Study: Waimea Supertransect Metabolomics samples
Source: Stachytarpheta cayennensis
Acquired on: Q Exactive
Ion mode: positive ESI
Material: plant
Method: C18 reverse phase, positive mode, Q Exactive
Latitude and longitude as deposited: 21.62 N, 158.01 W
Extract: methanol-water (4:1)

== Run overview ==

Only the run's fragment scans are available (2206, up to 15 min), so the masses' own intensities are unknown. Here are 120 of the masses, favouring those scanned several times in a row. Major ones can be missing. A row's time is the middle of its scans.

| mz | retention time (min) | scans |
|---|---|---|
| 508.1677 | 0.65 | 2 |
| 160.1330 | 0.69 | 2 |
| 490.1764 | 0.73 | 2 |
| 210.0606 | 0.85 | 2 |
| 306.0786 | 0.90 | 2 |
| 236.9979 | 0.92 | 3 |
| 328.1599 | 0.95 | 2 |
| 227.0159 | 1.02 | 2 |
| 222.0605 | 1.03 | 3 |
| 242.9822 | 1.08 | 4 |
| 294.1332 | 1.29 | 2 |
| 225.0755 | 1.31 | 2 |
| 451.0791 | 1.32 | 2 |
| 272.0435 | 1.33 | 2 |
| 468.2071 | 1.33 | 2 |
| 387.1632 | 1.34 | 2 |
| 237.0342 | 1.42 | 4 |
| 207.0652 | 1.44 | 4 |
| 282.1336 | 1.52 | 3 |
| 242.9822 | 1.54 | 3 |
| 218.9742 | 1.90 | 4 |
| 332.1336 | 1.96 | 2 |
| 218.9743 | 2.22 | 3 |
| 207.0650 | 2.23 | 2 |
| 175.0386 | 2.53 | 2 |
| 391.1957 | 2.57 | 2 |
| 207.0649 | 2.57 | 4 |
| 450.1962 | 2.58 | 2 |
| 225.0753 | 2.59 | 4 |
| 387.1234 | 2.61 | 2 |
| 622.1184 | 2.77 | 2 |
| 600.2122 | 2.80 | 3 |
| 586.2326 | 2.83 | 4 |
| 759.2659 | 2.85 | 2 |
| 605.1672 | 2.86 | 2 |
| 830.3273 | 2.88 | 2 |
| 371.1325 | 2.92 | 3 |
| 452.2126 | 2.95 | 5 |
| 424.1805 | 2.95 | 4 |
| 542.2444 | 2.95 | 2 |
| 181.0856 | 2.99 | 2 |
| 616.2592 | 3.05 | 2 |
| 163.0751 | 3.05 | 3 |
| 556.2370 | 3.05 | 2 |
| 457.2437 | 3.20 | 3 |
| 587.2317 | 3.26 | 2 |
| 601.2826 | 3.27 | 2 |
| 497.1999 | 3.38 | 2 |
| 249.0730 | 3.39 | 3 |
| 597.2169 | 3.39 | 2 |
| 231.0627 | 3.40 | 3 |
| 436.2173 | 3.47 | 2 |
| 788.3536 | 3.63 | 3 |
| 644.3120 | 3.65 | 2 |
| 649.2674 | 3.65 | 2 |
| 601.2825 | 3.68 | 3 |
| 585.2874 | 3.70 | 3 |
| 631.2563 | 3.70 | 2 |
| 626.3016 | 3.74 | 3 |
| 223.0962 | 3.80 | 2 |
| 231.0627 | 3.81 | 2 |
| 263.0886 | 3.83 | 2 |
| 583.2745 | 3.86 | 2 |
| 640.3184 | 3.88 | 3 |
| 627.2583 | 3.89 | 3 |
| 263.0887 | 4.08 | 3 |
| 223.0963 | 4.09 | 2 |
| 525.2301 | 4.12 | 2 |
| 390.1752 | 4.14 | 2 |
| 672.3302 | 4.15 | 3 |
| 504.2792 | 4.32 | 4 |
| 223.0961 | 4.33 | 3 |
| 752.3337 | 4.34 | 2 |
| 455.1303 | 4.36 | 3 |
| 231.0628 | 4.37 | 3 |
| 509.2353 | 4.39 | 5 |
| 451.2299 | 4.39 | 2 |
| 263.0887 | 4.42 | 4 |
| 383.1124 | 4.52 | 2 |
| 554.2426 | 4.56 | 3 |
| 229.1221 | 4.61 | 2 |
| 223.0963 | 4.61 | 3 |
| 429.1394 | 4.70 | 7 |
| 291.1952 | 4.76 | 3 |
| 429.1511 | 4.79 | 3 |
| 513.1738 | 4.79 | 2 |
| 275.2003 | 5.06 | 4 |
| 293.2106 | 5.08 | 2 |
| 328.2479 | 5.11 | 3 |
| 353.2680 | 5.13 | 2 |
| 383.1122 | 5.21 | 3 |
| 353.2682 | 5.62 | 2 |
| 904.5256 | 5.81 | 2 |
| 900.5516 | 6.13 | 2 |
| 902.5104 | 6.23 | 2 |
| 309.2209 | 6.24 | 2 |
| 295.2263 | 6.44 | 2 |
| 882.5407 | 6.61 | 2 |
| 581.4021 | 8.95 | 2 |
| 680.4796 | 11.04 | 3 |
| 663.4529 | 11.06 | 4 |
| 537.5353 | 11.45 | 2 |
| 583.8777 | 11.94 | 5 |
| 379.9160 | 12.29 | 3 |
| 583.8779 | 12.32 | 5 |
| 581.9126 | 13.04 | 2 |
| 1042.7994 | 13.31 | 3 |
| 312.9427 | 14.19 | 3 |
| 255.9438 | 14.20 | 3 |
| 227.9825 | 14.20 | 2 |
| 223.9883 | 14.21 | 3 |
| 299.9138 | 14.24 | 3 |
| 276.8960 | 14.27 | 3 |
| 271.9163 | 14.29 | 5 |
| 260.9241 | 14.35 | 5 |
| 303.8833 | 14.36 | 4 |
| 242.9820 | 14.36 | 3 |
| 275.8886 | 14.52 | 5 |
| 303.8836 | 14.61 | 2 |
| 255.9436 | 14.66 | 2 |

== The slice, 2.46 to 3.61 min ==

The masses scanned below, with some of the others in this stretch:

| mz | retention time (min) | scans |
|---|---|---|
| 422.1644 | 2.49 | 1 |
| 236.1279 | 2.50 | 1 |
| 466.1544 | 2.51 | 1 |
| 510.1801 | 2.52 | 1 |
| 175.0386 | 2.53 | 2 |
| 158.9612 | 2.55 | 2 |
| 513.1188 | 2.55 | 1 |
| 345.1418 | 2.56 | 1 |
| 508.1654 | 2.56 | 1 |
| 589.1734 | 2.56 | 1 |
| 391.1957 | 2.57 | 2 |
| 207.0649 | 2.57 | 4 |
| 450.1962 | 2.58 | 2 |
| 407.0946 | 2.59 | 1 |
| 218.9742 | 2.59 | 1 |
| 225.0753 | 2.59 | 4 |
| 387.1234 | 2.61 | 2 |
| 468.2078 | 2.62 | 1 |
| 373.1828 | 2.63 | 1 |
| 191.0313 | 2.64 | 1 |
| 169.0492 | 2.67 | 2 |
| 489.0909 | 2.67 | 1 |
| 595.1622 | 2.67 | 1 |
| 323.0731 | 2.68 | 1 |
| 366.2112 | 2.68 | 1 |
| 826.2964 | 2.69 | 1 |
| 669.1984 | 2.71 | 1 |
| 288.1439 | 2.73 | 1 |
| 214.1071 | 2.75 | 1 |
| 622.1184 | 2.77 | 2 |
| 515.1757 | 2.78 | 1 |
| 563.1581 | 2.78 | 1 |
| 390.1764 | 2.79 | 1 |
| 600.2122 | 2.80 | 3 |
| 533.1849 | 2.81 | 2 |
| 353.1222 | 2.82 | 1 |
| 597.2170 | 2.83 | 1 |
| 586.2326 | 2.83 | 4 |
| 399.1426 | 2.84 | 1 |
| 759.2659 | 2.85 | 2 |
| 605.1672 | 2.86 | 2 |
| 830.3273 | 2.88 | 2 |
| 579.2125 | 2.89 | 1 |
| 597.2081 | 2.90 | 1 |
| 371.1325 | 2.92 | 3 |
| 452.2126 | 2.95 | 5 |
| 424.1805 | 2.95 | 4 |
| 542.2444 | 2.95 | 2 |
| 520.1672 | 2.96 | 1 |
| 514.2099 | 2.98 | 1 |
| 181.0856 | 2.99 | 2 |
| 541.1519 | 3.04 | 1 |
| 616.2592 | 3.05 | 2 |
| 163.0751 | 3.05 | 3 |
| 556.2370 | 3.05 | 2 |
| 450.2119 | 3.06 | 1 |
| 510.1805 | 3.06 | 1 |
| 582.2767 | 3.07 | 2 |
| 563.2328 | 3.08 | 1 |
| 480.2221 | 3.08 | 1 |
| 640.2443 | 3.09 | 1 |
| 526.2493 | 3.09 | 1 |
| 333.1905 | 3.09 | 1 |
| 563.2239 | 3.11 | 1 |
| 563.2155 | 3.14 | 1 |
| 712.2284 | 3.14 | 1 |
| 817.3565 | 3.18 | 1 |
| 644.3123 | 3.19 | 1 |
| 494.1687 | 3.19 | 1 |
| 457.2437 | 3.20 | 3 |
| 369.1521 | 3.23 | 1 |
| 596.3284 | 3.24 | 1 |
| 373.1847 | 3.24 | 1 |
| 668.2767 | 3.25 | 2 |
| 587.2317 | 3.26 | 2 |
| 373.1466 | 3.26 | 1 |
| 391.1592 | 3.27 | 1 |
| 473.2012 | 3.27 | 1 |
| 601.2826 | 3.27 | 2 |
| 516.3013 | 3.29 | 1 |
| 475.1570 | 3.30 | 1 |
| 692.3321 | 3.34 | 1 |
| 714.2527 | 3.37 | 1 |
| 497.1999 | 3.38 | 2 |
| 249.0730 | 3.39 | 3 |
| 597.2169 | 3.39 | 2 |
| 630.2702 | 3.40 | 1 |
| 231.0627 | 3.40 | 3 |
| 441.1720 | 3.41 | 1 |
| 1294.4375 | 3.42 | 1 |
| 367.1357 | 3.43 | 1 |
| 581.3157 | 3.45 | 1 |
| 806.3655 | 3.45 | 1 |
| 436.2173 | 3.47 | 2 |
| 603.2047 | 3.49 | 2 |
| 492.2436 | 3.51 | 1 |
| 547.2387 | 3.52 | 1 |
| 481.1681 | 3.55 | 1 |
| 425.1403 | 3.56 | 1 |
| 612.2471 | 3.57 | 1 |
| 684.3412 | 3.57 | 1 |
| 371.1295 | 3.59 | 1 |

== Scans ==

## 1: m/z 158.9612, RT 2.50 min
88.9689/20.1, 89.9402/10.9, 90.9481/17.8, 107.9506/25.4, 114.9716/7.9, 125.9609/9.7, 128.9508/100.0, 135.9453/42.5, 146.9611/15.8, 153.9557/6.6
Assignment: Likely inorganic or metal-containing ion.

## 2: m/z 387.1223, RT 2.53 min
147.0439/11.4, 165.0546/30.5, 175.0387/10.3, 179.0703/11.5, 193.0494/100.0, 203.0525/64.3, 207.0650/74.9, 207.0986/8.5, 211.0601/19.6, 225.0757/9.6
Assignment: Tentative formulas, best first: C16H23N2O7S+ 0.18.

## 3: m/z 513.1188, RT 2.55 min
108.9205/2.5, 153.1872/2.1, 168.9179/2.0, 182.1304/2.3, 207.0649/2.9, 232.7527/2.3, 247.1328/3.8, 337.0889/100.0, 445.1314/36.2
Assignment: C20H26NaO14+; most likely C20H26O14 as [M+Na]+. No structure assigned. This ion alone may not settle the call.
Peak formulas, by exact mass:
337.0889: C14H18NaO8+

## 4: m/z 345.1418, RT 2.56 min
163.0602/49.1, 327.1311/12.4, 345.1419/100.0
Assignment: Precursor loses H2O to 327.1311. Low-mass fragments fit 163.0602 C6H11O5+. Commonly read as 163.0602 (hexose oxonium), though other structures fit. Tentative formulas, best first: C16H22N2NaO5+ 0.44; C12H26ClN2O7+ 0.35.

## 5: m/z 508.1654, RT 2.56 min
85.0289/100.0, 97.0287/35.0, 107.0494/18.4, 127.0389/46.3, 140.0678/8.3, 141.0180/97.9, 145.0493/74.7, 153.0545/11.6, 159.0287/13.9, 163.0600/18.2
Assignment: Appears at about the same time as scan 3, and the two masses fit one molecule, C20H26O14, as [M+Na]+ there and [M+NH4]+ here. That would make the ion C20H30NO14+.
Peak formulas, by exact mass:
163.0600: C6H11O5+
159.0287: C6H7O5+
153.0545: C8H9O3+
145.0493: C6H9O4+
141.0180: C6H5O4+
127.0389: C6H7O3+
107.0494: C7H7O+
97.0287: C5H5O2+
85.0289: C4H5O2+

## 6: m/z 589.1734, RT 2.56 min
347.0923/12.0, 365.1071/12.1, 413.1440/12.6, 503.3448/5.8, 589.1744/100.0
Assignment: The ion is C23H34NaO16+.
Peak formulas, by exact mass:
589.1744: precursor
413.1440: C19H25O10+
365.1071: C14H21O11+
Ranked candidates for C23H34O16 [M+Na]+:
6 inverted exclamation marka-O-, COC(=O)C1=COC(OC2OC(COC3OC(CO)C(O)C(O)C3O)C(O)C(O)C2O)C2C1C(O)C1OC12C (0.28)
CC=C1C(OC2OC(COC3OC(CO)C(O)C(O)C3O)C(O)C(O)C2O)OC=C(C(=O)OC)C1C(=O)OC (0.08)
COC(=O)C1=COC(OC2OC(CO)C(O)C(OC3OC(CO)C(O)C(O)C3O)C2O)C2C(CO)=CCC12O (0.06)
COC(=O)C1=COC(OC2OC(COC3OC(CO)C(O)C(O)C3O)C(O)C(O)C2O)C2C(C)OC(=O)CC12 (0.05)
other (0.53)

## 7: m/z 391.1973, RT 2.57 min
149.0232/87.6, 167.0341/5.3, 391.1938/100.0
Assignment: Tentative formulas, best first: C19H27N4O5+ 0.32.

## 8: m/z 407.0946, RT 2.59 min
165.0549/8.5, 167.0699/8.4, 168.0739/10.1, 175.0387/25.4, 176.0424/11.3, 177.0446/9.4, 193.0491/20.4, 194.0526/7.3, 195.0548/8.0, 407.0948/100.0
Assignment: C17H20NaO10+; most likely C17H20O10 as [M+Na]+. No structure assigned. This ion alone may not settle the call.
Peak formulas, by exact mass:
407.0948: precursor
193.0491: C10H9O4+
175.0387: C10H7O3+
167.0699: C9H11O3+
165.0549: C9H9O3+

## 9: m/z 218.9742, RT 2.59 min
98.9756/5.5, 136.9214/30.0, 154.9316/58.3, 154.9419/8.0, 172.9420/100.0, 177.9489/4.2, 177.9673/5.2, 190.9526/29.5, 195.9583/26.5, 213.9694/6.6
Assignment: Likely inorganic or metal-containing ion.

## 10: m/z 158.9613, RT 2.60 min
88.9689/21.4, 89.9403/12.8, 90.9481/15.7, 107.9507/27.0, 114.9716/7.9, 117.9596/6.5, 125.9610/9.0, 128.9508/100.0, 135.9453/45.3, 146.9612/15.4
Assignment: Likely salt cluster ion.

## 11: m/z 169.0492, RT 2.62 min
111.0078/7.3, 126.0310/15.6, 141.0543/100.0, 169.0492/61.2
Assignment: [M+H]+ of C8H8O4; best candidate, uncertain: 2,6-Dimethoxyquinone, COC1=CC(=O)C=C(OC)C1=O.
Peak formulas, by exact mass:
169.0492: precursor
141.0543: C7H9O3+
126.0310: C6H6O3+•
111.0078: C5H3O3+
Ranked candidates for C8H8O4 [M+H]+:
2,6-Dimethoxyquinone, COC1=CC(=O)C=C(OC)C1=O (0.60)
3-methoxy-6-methylcyclohex-5-ene-1,2,4-trione, COC1C(=O)C=C(C)C(=O)C1=O (0.06)
other (0.34)

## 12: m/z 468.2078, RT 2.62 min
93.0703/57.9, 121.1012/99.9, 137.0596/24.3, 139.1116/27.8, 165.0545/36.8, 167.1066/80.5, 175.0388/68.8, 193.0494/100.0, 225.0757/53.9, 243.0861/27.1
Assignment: C19H34NO12+; most likely C19H30O12 as [M+NH4]+. No structure assigned.
Peak formulas, by exact mass:
243.0861: C11H15O6+
225.0757: C11H13O5+
193.0494: C10H9O4+
175.0388: C10H7O3+
167.1066: C10H15O2+
165.0545: C9H9O3+
139.1116: C9H15O+
137.0596: C8H9O2+
121.1012: C9H13+
93.0703: C7H9+

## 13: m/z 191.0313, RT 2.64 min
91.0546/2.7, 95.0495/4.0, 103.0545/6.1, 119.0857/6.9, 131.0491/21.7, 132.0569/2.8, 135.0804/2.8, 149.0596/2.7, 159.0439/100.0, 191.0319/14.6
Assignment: Elutes with scan 11, and the two masses fit one molecule, C8H8O4, as [M+H]+ there and [M+Na]+ here. The ion is then C8H8NaO4+.

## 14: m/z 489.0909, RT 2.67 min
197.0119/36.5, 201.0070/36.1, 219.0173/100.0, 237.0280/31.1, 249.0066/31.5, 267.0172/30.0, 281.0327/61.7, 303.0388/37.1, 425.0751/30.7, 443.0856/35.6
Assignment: Likely metal adduct ion.

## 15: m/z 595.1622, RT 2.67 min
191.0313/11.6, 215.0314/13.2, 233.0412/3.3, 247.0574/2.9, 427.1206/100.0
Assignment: C25H32NaO15+; most likely C25H32O15 as [M+Na]+. No structure assigned.
Peak formulas, by exact mass:
427.1206: C17H24NaO11+
215.0314: C10H8NaO4+
191.0313: C8H8NaO4+

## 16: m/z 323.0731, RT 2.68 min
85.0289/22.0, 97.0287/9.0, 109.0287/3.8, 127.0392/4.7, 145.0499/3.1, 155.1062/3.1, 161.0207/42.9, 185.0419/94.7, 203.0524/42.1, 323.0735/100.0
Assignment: Tentatively Benzoic acid + 1O, O-Hex, O=C(O)c1ccccc1OC1OC(CO)C(O)C(O)C1O or a related isomer (C13H16O8, [M+Na]+).
Peak formulas, by exact mass:
323.0735: precursor
203.0524: C6H12NaO6+
185.0419: C6H10NaO5+
161.0207: C7H6NaO3+
127.0392: C6H7O3+
97.0287: C5H5O2+
85.0289: C4H5O2+
Ranked candidates for C13H16O8 [M+Na]+:
Benzoic acid + 1O, O-Hex, O=C(O)c1ccccc1OC1OC(CO)C(O)C(O)C1O (0.13)
glucosyl salicylate, O=C(OC1OC(CO)C(O)C(O)C1O)c1ccccc1O (0.06)
other (0.81)

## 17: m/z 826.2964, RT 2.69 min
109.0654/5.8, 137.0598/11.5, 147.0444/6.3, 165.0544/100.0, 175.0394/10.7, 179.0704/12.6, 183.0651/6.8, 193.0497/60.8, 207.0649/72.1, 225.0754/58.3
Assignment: C34H52NO22+; most likely C34H48O22 as [M+NH4]+. No structure assigned. Class: Prenol lipids.
Peak formulas, by exact mass:
225.0754: C11H13O5+
207.0649: C11H11O4+
193.0497: C10H9O4+
183.0651: C9H11O4+
179.0704: C10H11O3+
175.0394: C10H7O3+
165.0544: C9H9O3+
147.0444: C9H7O2+
137.0598: C8H9O2+
109.0654: C7H9O+

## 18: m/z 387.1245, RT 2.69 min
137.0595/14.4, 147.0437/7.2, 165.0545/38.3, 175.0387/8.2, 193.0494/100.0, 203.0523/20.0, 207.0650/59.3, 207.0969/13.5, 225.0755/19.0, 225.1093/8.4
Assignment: Tentative formulas, best first: C15H24NaO10+ 0.12.

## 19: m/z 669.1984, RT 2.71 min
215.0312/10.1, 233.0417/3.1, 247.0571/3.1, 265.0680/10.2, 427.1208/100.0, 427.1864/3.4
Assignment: Unassigned.

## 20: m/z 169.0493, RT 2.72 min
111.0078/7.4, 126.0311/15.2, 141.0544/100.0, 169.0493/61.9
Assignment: Tentatively 2,6-Dimethoxyquinone, COC1=CC(=O)C=C(OC)C1=O or a related isomer (C8H8O4, [M+H]+).
Peak formulas, by exact mass:
169.0493: precursor
141.0544: C7H9O3+
126.0311: C6H6O3+•
111.0078: C5H3O3+
Ranked candidates for C8H8O4 [M+H]+:
2,6-Dimethoxyquinone, COC1=CC(=O)C=C(OC)C1=O (0.25)
3-methoxy-6-methylcyclohex-5-ene-1,2,4-trione, COC1C(=O)C=C(C)C(=O)C1=O (0.06)
other (0.69)

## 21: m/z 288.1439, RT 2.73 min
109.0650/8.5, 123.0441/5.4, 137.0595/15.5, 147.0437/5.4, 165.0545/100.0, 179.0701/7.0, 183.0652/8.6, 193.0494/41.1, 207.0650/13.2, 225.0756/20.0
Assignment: C13H22NO6+; most likely C13H18O6 as [M+NH4]+. No structure assigned. Much of the strong signal is not assigned to this ion.

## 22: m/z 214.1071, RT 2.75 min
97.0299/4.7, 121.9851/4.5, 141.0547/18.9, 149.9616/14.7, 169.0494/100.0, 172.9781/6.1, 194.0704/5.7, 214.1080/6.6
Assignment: Ion formula probably C10H16NO4+.
Peak formulas, by exact mass:
214.1080: precursor
169.0494: C8H9O4+
141.0547: C7H9O3+

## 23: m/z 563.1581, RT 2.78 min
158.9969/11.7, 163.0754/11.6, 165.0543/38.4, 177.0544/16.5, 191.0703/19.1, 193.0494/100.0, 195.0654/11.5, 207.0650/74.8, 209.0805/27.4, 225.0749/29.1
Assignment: The ion is C23H31O16+.
Peak formulas, by exact mass:
225.0749: C11H13O5+
209.0805: C11H13O4+
207.0650: C11H11O4+
195.0654: C10H11O4+
193.0494: C10H9O4+
191.0703: C11H11O3+
177.0544: C10H9O3+
165.0543: C9H9O3+
163.0754: C10H11O2+

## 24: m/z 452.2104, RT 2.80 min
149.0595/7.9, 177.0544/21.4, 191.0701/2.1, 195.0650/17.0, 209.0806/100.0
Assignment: Tentatively 7-O-Ethylmorroniside, CCOC1CC2C(C(=O)OC)=COC(OC3OC(CO)C(O)C(O)C3O)C2C(C)O1 or a related isomer (C19H30O11, [M+NH4]+). Class: Prenol lipids.
Peak formulas, by exact mass:
209.0806: C11H13O4+
195.0650: C10H11O4+
177.0544: C10H9O3+
149.0595: C9H9O2+
Ranked candidates for C19H30O11 [M+NH4]+:
7-O-Ethylmorroniside, CCOC1CC2C(C(=O)OC)=COC(OC3OC(CO)C(O)C(O)C3O)C2C(C)O1 (0.36)
Secologanin dimethyl acetal, C=CC1C(OC2OC(CO)C(O)C(O)C2O)OC=C(C(=O)OC)C1CC(OC)OC (0.04)
CCOC1CC(C)(O)C2C(OC3OC(CO)C(O)C(O)C3O)OC=C(C(=O)OC)C12 (in silico) (0.04)
CCOC1(C)CC(O)C2C(C(=O)OC)=COC(OC3OC(CO)C(O)C(O)C3O)C21 (in silico) (0.03)
other (0.53)

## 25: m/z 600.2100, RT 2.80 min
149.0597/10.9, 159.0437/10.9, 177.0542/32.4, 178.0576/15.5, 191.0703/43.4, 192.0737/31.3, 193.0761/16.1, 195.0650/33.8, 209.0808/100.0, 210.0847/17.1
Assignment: C23H38NO17+; most likely C23H34O17 as [M+NH4]+. No structure assigned. A better scan would help confirm this.
Peak formulas, by exact mass:
209.0808: C11H13O4+
195.0650: C10H11O4+
191.0703: C11H11O3+
177.0542: C10H9O3+
159.0437: C10H7O2+
149.0597: C9H9O2+

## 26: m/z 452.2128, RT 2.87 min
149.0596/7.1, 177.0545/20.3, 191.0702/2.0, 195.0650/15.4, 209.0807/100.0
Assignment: Tentatively 7-O-Ethylmorroniside, CCOC1CC2C(C(=O)OC)=COC(OC3OC(CO)C(O)C(O)C3O)C2C(C)O1 or a related isomer (C19H30O11, [M+NH4]+).
Peak formulas, by exact mass:
209.0807: C11H13O4+
195.0650: C10H11O4+
177.0545: C10H9O3+
149.0596: C9H9O2+
Ranked candidates for C19H30O11 [M+NH4]+:
7-O-Ethylmorroniside, CCOC1CC2C(C(=O)OC)=COC(OC3OC(CO)C(O)C(O)C3O)C2C(C)O1 (0.36)
Secologanin dimethyl acetal, C=CC1C(OC2OC(CO)C(O)C(O)C2O)OC=C(C(=O)OC)C1CC(OC)OC (0.04)
CCOC1CC(C)(O)C2C(OC3OC(CO)C(O)C(O)C3O)OC=C(C(=O)OC)C12 (in silico) (0.04)
CCOC1(C)CC(O)C2C(C(=O)OC)=COC(OC3OC(CO)C(O)C(O)C3O)C21 (in silico) (0.03)
other (0.53)

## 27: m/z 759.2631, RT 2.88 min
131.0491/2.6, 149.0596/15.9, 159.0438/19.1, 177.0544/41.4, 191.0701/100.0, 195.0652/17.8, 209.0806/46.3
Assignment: Tentative formulas, best first: C41H43O14+ 0.78. Top candidate: [M+H]+ of C41H42O14. Assuming C41H43O14+: assigned product ions: 209.0806 C11H13O4+, 195.0652 C10H11O4+, 191.0701 C11H11O3+, 177.0544 C10H9O3+, 159.0438 C10H7O2+, 149.0596 C9H9O2+.

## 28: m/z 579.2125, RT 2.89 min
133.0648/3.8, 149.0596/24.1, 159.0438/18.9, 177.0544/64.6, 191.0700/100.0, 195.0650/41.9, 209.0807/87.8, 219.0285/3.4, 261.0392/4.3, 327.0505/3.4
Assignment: Tentative formulas, best first: C34H31N2O7+ 0.20.

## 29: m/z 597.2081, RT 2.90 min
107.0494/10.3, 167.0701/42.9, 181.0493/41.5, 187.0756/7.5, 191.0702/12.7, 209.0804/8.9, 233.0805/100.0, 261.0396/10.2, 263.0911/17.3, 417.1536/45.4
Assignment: Low-mass fragments fit 107.0494 C7H7O+.

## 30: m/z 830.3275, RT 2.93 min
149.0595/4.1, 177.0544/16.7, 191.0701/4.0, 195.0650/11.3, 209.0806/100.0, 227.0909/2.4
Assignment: C34H56NO22+; most likely C17H26O11 as [2M+NH4]+. No structure assigned. Class: Prenol lipids. This ion alone may not settle the call.
Peak formulas, by exact mass:
209.0806: C11H13O4+
195.0650: C10H11O4+
177.0544: C10H9O3+
149.0595: C9H9O2+

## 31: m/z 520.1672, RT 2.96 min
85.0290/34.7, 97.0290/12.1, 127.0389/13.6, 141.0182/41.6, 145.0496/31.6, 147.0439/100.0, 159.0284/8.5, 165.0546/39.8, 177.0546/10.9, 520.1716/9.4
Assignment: C21H30NO14+; most likely C21H26O14 as [M+NH4]+. No structure assigned.
Peak formulas, by exact mass:
520.1716: precursor
177.0546: C10H9O3+
165.0546: C9H9O3+
159.0284: C6H7O5+
147.0439: C9H7O2+
145.0496: C6H9O4+
141.0182: C6H5O4+
127.0389: C6H7O3+
97.0290: C5H5O2+
85.0290: C4H5O2+

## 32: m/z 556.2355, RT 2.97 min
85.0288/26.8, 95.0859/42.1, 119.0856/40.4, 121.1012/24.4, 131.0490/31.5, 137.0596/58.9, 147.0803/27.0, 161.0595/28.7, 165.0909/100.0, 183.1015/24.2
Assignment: Tentative formulas, best first: C30H38NO7S+ 0.73; C21H38N3O14+ 0.10. Top candidate: [M+H]+ of C30H37NO7S. Assuming C30H38NO7S+: fragment formulas: 183.1015 C10H15O3+, 165.0909 C10H13O2+, 161.0595 C10H9O2+, 147.0803 C10H11O+, 137.0596 C8H9O2+, 131.0490 C9H7O+, 121.1012 C9H13+, 119.0856 C9H11+, 95.0859 C7H11+, 85.0288 C4H5O2+.

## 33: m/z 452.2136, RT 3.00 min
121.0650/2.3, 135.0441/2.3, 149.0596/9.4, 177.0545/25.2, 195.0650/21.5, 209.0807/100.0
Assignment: Tentatively 7-O-Ethylmorroniside, CCOC1CC2C(C(=O)OC)=COC(OC3OC(CO)C(O)C(O)C3O)C2C(C)O1 or a related isomer (C19H30O11, [M+NH4]+).
Peak formulas, by exact mass:
209.0807: C11H13O4+
195.0650: C10H11O4+
177.0545: C10H9O3+
149.0596: C9H9O2+
Ranked candidates for C19H30O11 [M+NH4]+:
7-O-Ethylmorroniside, CCOC1CC2C(C(=O)OC)=COC(OC3OC(CO)C(O)C(O)C3O)C2C(C)O1 (0.36)
Secologanin dimethyl acetal, C=CC1C(OC2OC(CO)C(O)C(O)C2O)OC=C(C(=O)OC)C1CC(OC)OC (0.04)
CCOC1CC(C)(O)C2C(OC3OC(CO)C(O)C(O)C3O)OC=C(C(=O)OC)C12 (in silico) (0.04)
CCOC1(C)CC(O)C2C(C(=O)OC)=COC(OC3OC(CO)C(O)C(O)C3O)C21 (in silico) (0.03)
other (0.53)

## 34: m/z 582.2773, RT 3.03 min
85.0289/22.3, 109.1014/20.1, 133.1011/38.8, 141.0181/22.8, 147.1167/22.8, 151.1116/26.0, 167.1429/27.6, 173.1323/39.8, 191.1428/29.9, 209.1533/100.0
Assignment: C25H44NO14+; most likely C25H40O14 as [M+NH4]+. No structure assigned.
Peak formulas, by exact mass:
209.1533: C13H21O2+
191.1428: C13H19O+
173.1323: C13H17+
167.1429: C11H19O+
151.1116: C10H15O+
147.1167: C11H15+
141.0181: C6H5O4+
133.1011: C10H13+
109.1014: C8H13+
85.0289: C4H5O2+

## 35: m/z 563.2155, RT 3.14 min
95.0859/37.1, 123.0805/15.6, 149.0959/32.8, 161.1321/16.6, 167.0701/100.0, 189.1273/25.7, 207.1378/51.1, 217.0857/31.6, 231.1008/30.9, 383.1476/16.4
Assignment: Low-mass fragments fit 161.1321 C12H17+, 149.0959 C10H13O+, 123.0805 C8H11O+, 95.0859 C7H11+.

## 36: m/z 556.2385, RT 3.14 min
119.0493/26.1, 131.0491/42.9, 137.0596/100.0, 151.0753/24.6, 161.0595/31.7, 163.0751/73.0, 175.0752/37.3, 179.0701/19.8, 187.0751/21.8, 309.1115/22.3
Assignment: Tentatively COc1cc(C(OC2OC(CO)C(O)C(O)C2O)C(CO)Oc2ccc(C=CCO)cc2OC)ccc1O or a related isomer (C26H34O12, [M+NH4]+).
Peak formulas, by exact mass:
187.0751: C12H11O2+
179.0701: C10H11O3+
175.0752: C11H11O2+
163.0751: C10H11O2+
161.0595: C10H9O2+
151.0753: C9H11O2+
137.0596: C8H9O2+
131.0491: C9H7O+
119.0493: C8H7O+

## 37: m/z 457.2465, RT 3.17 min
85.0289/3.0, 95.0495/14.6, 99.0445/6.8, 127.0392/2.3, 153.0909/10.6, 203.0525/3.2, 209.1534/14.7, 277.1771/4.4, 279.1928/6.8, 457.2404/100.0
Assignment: Low-mass fragments fit 127.0392 C6H7O3+, 99.0445 C5H7O2+, 95.0495 C6H7O+, 85.0289 C4H5O2+.

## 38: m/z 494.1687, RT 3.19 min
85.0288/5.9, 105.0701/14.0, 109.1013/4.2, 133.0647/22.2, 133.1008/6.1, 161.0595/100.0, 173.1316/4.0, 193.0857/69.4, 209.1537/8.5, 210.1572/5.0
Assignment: Tentative formulas, best first: C20H32NO11S+ 0.57. Top candidate: [M+NH4]+ of C20H28O11S. Assuming C20H32NO11S+: assigned product ions: 209.1537 C13H21O2+, 193.0857 C11H13O3+, 161.0595 C10H9O2+, 133.1008 C10H13+, 133.0647 C9H9O+, 109.1013 C8H13+, 105.0701 C8H9+, 85.0288 C4H5O2+.

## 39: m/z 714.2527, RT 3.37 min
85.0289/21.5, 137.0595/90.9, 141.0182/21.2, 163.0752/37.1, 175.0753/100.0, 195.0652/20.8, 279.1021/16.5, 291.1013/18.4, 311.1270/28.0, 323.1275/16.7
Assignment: Low-mass fragments fit 141.0182 C6H5O4+, 85.0289 C4H5O2+. Tentative formulas, best first: C39H40NO12+ 0.33.

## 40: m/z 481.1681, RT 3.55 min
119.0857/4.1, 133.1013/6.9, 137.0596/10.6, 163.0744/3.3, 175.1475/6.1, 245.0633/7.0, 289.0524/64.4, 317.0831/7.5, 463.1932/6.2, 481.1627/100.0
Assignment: Low-mass fragments fit 133.1013 C10H13+, 119.0857 C9H11+.

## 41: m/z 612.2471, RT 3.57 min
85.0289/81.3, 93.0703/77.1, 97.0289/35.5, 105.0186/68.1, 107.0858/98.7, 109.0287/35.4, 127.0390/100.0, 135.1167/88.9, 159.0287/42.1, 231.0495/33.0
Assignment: Low-mass fragments fit 159.0287 C6H7O5+, 135.1167 C10H15+, 127.0390 C6H7O3+, 109.0287 C6H5O2+, 107.0858 C8H11+, 105.0186 C3H5O4+, 97.0289 C5H5O2+, 93.0703 C7H9+, 85.0289 C4H5O2+. Tentative formulas, best first: C25H42NO16+ 0.46.

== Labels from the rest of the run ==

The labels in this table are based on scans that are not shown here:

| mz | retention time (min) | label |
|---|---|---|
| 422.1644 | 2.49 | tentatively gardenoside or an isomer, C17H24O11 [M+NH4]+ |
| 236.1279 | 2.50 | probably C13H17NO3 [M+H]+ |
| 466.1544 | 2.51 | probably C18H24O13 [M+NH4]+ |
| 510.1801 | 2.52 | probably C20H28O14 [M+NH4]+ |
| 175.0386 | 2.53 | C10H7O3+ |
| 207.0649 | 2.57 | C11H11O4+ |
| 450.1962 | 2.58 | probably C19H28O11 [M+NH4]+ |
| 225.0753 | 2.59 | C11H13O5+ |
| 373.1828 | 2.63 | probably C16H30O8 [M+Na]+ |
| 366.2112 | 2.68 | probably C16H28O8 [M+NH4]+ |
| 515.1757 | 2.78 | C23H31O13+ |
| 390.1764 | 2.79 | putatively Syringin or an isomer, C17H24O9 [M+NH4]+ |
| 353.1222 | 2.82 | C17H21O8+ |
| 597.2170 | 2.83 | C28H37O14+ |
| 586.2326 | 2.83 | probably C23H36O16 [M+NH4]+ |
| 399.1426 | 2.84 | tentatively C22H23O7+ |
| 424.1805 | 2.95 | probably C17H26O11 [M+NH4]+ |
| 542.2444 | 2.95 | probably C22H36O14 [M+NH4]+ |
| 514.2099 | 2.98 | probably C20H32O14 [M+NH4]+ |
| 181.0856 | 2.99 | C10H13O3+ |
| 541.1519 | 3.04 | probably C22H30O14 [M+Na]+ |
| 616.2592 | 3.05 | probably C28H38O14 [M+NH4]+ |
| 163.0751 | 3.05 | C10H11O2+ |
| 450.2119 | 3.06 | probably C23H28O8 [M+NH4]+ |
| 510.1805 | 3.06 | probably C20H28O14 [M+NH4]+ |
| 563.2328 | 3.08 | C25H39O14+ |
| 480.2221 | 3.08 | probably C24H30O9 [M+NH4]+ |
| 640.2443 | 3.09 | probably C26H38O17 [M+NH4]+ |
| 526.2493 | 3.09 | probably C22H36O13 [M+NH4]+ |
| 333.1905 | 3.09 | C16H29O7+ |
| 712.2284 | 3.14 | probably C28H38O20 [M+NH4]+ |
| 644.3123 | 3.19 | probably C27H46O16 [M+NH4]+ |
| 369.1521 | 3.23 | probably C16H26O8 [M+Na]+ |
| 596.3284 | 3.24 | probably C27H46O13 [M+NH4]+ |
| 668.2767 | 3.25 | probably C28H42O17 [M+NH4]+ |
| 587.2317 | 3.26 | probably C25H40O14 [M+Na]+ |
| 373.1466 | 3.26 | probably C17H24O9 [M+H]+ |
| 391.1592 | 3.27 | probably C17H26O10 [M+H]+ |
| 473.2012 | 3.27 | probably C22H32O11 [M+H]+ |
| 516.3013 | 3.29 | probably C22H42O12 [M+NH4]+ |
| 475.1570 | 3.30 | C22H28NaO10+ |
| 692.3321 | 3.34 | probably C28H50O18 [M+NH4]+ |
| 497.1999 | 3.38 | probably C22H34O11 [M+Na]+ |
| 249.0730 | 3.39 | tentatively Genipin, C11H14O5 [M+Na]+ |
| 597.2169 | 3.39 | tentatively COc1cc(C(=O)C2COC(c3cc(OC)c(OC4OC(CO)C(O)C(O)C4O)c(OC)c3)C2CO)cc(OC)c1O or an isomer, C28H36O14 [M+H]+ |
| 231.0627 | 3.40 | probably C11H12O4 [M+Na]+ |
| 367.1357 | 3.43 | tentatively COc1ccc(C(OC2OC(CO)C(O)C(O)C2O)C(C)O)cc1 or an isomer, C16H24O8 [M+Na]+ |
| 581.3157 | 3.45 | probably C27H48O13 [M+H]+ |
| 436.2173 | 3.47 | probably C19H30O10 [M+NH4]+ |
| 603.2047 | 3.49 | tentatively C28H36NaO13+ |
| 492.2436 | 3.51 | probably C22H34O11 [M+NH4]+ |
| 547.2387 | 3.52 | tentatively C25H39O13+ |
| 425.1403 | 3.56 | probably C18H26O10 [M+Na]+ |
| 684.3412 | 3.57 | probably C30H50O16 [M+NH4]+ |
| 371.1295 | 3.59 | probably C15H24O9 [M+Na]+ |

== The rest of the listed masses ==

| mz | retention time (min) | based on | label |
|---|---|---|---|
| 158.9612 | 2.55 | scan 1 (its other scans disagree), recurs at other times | probably an inorganic or metal-containing ion (perhaps background, or a peak's tail) |
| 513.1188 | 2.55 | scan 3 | probably C20H26O14 [M+Na]+ |
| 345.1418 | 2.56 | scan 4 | unknown |
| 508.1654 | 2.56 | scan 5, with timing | probably [M+NH4]+ of the molecule that gives 513.1188 (C20H26O14) |
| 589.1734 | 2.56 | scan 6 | C23H34NaO16+ |
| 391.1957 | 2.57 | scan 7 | unknown |
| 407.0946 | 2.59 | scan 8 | probably C17H20O10 [M+Na]+ |
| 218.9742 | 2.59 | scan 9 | probably an inorganic or metal-containing ion |
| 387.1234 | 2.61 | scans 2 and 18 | unknown |
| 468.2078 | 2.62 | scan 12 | probably C19H30O12 [M+NH4]+ |
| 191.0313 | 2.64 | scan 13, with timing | probably [M+Na]+ of the molecule that gives 169.0492 (tentatively 2,6-Dimethoxyquinone) |
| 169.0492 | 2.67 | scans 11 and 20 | tentatively 2,6-Dimethoxyquinone, C8H8O4 [M+H]+ |
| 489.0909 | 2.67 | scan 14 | probably a metal adduct ion |
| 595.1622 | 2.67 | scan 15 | probably C25H32O15 [M+Na]+ |
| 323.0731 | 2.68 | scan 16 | tentatively Benzoic acid + 1O, O-Hex or an isomer, C13H16O8 [M+Na]+ |
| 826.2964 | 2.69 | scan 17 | probably C34H48O22 [M+NH4]+ |
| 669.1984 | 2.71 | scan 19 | unknown |
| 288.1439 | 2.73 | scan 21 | probably C13H18O6 [M+NH4]+ (the spectrum may be mixed) |
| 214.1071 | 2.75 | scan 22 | tentatively C10H16NO4+ |
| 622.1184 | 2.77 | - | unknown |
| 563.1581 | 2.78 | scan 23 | C23H31O16+ |
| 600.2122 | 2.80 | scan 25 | probably C23H34O17 [M+NH4]+ |
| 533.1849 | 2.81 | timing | probably [M+H-2H2O]+ of the molecule that gives 586.2326 (C23H36O16) |
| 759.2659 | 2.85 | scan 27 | unknown |
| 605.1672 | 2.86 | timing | probably [M+Na]+ of the molecule that gives 600.2122 (C23H34O17) |
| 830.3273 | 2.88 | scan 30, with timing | probably [2M+NH4]+ of the molecule that gives 424.1805 (C17H26O11) |
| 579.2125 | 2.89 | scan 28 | unknown |
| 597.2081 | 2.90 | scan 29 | unknown |
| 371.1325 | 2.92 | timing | probably [M+H-2H2O]+ of the molecule that gives 424.1805 (C17H26O11) |
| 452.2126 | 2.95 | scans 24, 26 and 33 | tentatively 7-O-Ethylmorroniside or an isomer, C19H30O11 [M+NH4]+ |
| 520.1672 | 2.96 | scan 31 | probably C21H26O14 [M+NH4]+ |
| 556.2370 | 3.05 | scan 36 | tentatively COc1cc(C(OC2OC(CO)C(O)C(O)C2O)C(CO)Oc2ccc(C=CCO)cc2OC)ccc1O or an isomer, C26H34O12 [M+NH4]+ |
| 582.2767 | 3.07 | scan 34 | probably C25H40O14 [M+NH4]+ |
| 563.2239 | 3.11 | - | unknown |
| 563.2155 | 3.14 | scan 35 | unknown |
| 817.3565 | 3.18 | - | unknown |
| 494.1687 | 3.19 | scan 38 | unknown |
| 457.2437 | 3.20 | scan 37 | unknown |
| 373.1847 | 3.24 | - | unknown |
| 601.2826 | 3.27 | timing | probably [M+Na]+ of the molecule that gives 596.3284 (C27H46O13) |
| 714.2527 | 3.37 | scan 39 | unknown |
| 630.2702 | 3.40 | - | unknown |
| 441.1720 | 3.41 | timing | probably [M+Na]+ of the molecule that gives 436.2173 (C19H30O10) |
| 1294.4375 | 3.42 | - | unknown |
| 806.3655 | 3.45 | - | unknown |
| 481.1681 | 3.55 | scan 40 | unknown |
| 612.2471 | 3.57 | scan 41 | unknown |

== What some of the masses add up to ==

- At 2.55 min, 2 masses probably come from one molecule, C20H26O14: 513.1188 [M+Na]+ and 508.1654 [M+NH4]+.
- At 2.67 min, 2 masses probably come from one molecule, tentatively 2,6-Dimethoxyquinone (C8H8O4): 169.0492 [M+H]+ and 191.0313 [M+Na]+.
- At 2.80 min, 2 masses probably come from one molecule, C23H34O17: 600.2122 [M+NH4]+ and 605.1672 [M+Na]+.
- At 2.83 min, 2 masses probably come from one molecule, C23H36O16: 586.2326 [M+NH4]+ and 533.1849 [M+H-2H2O]+.
- At 2.95 min, 3 masses probably come from one molecule, C17H26O11: 424.1805 [M+NH4]+, 371.1325 [M+H-2H2O]+ and 830.3273 [2M+NH4]+.
- At 3.24 min, 2 masses probably come from one molecule, C27H46O13: 596.3284 [M+NH4]+ and 601.2826 [M+Na]+.
- At 3.47 min, 2 masses probably come from one molecule, C19H30O10: 436.2173 [M+NH4]+ and 441.1720 [M+Na]+.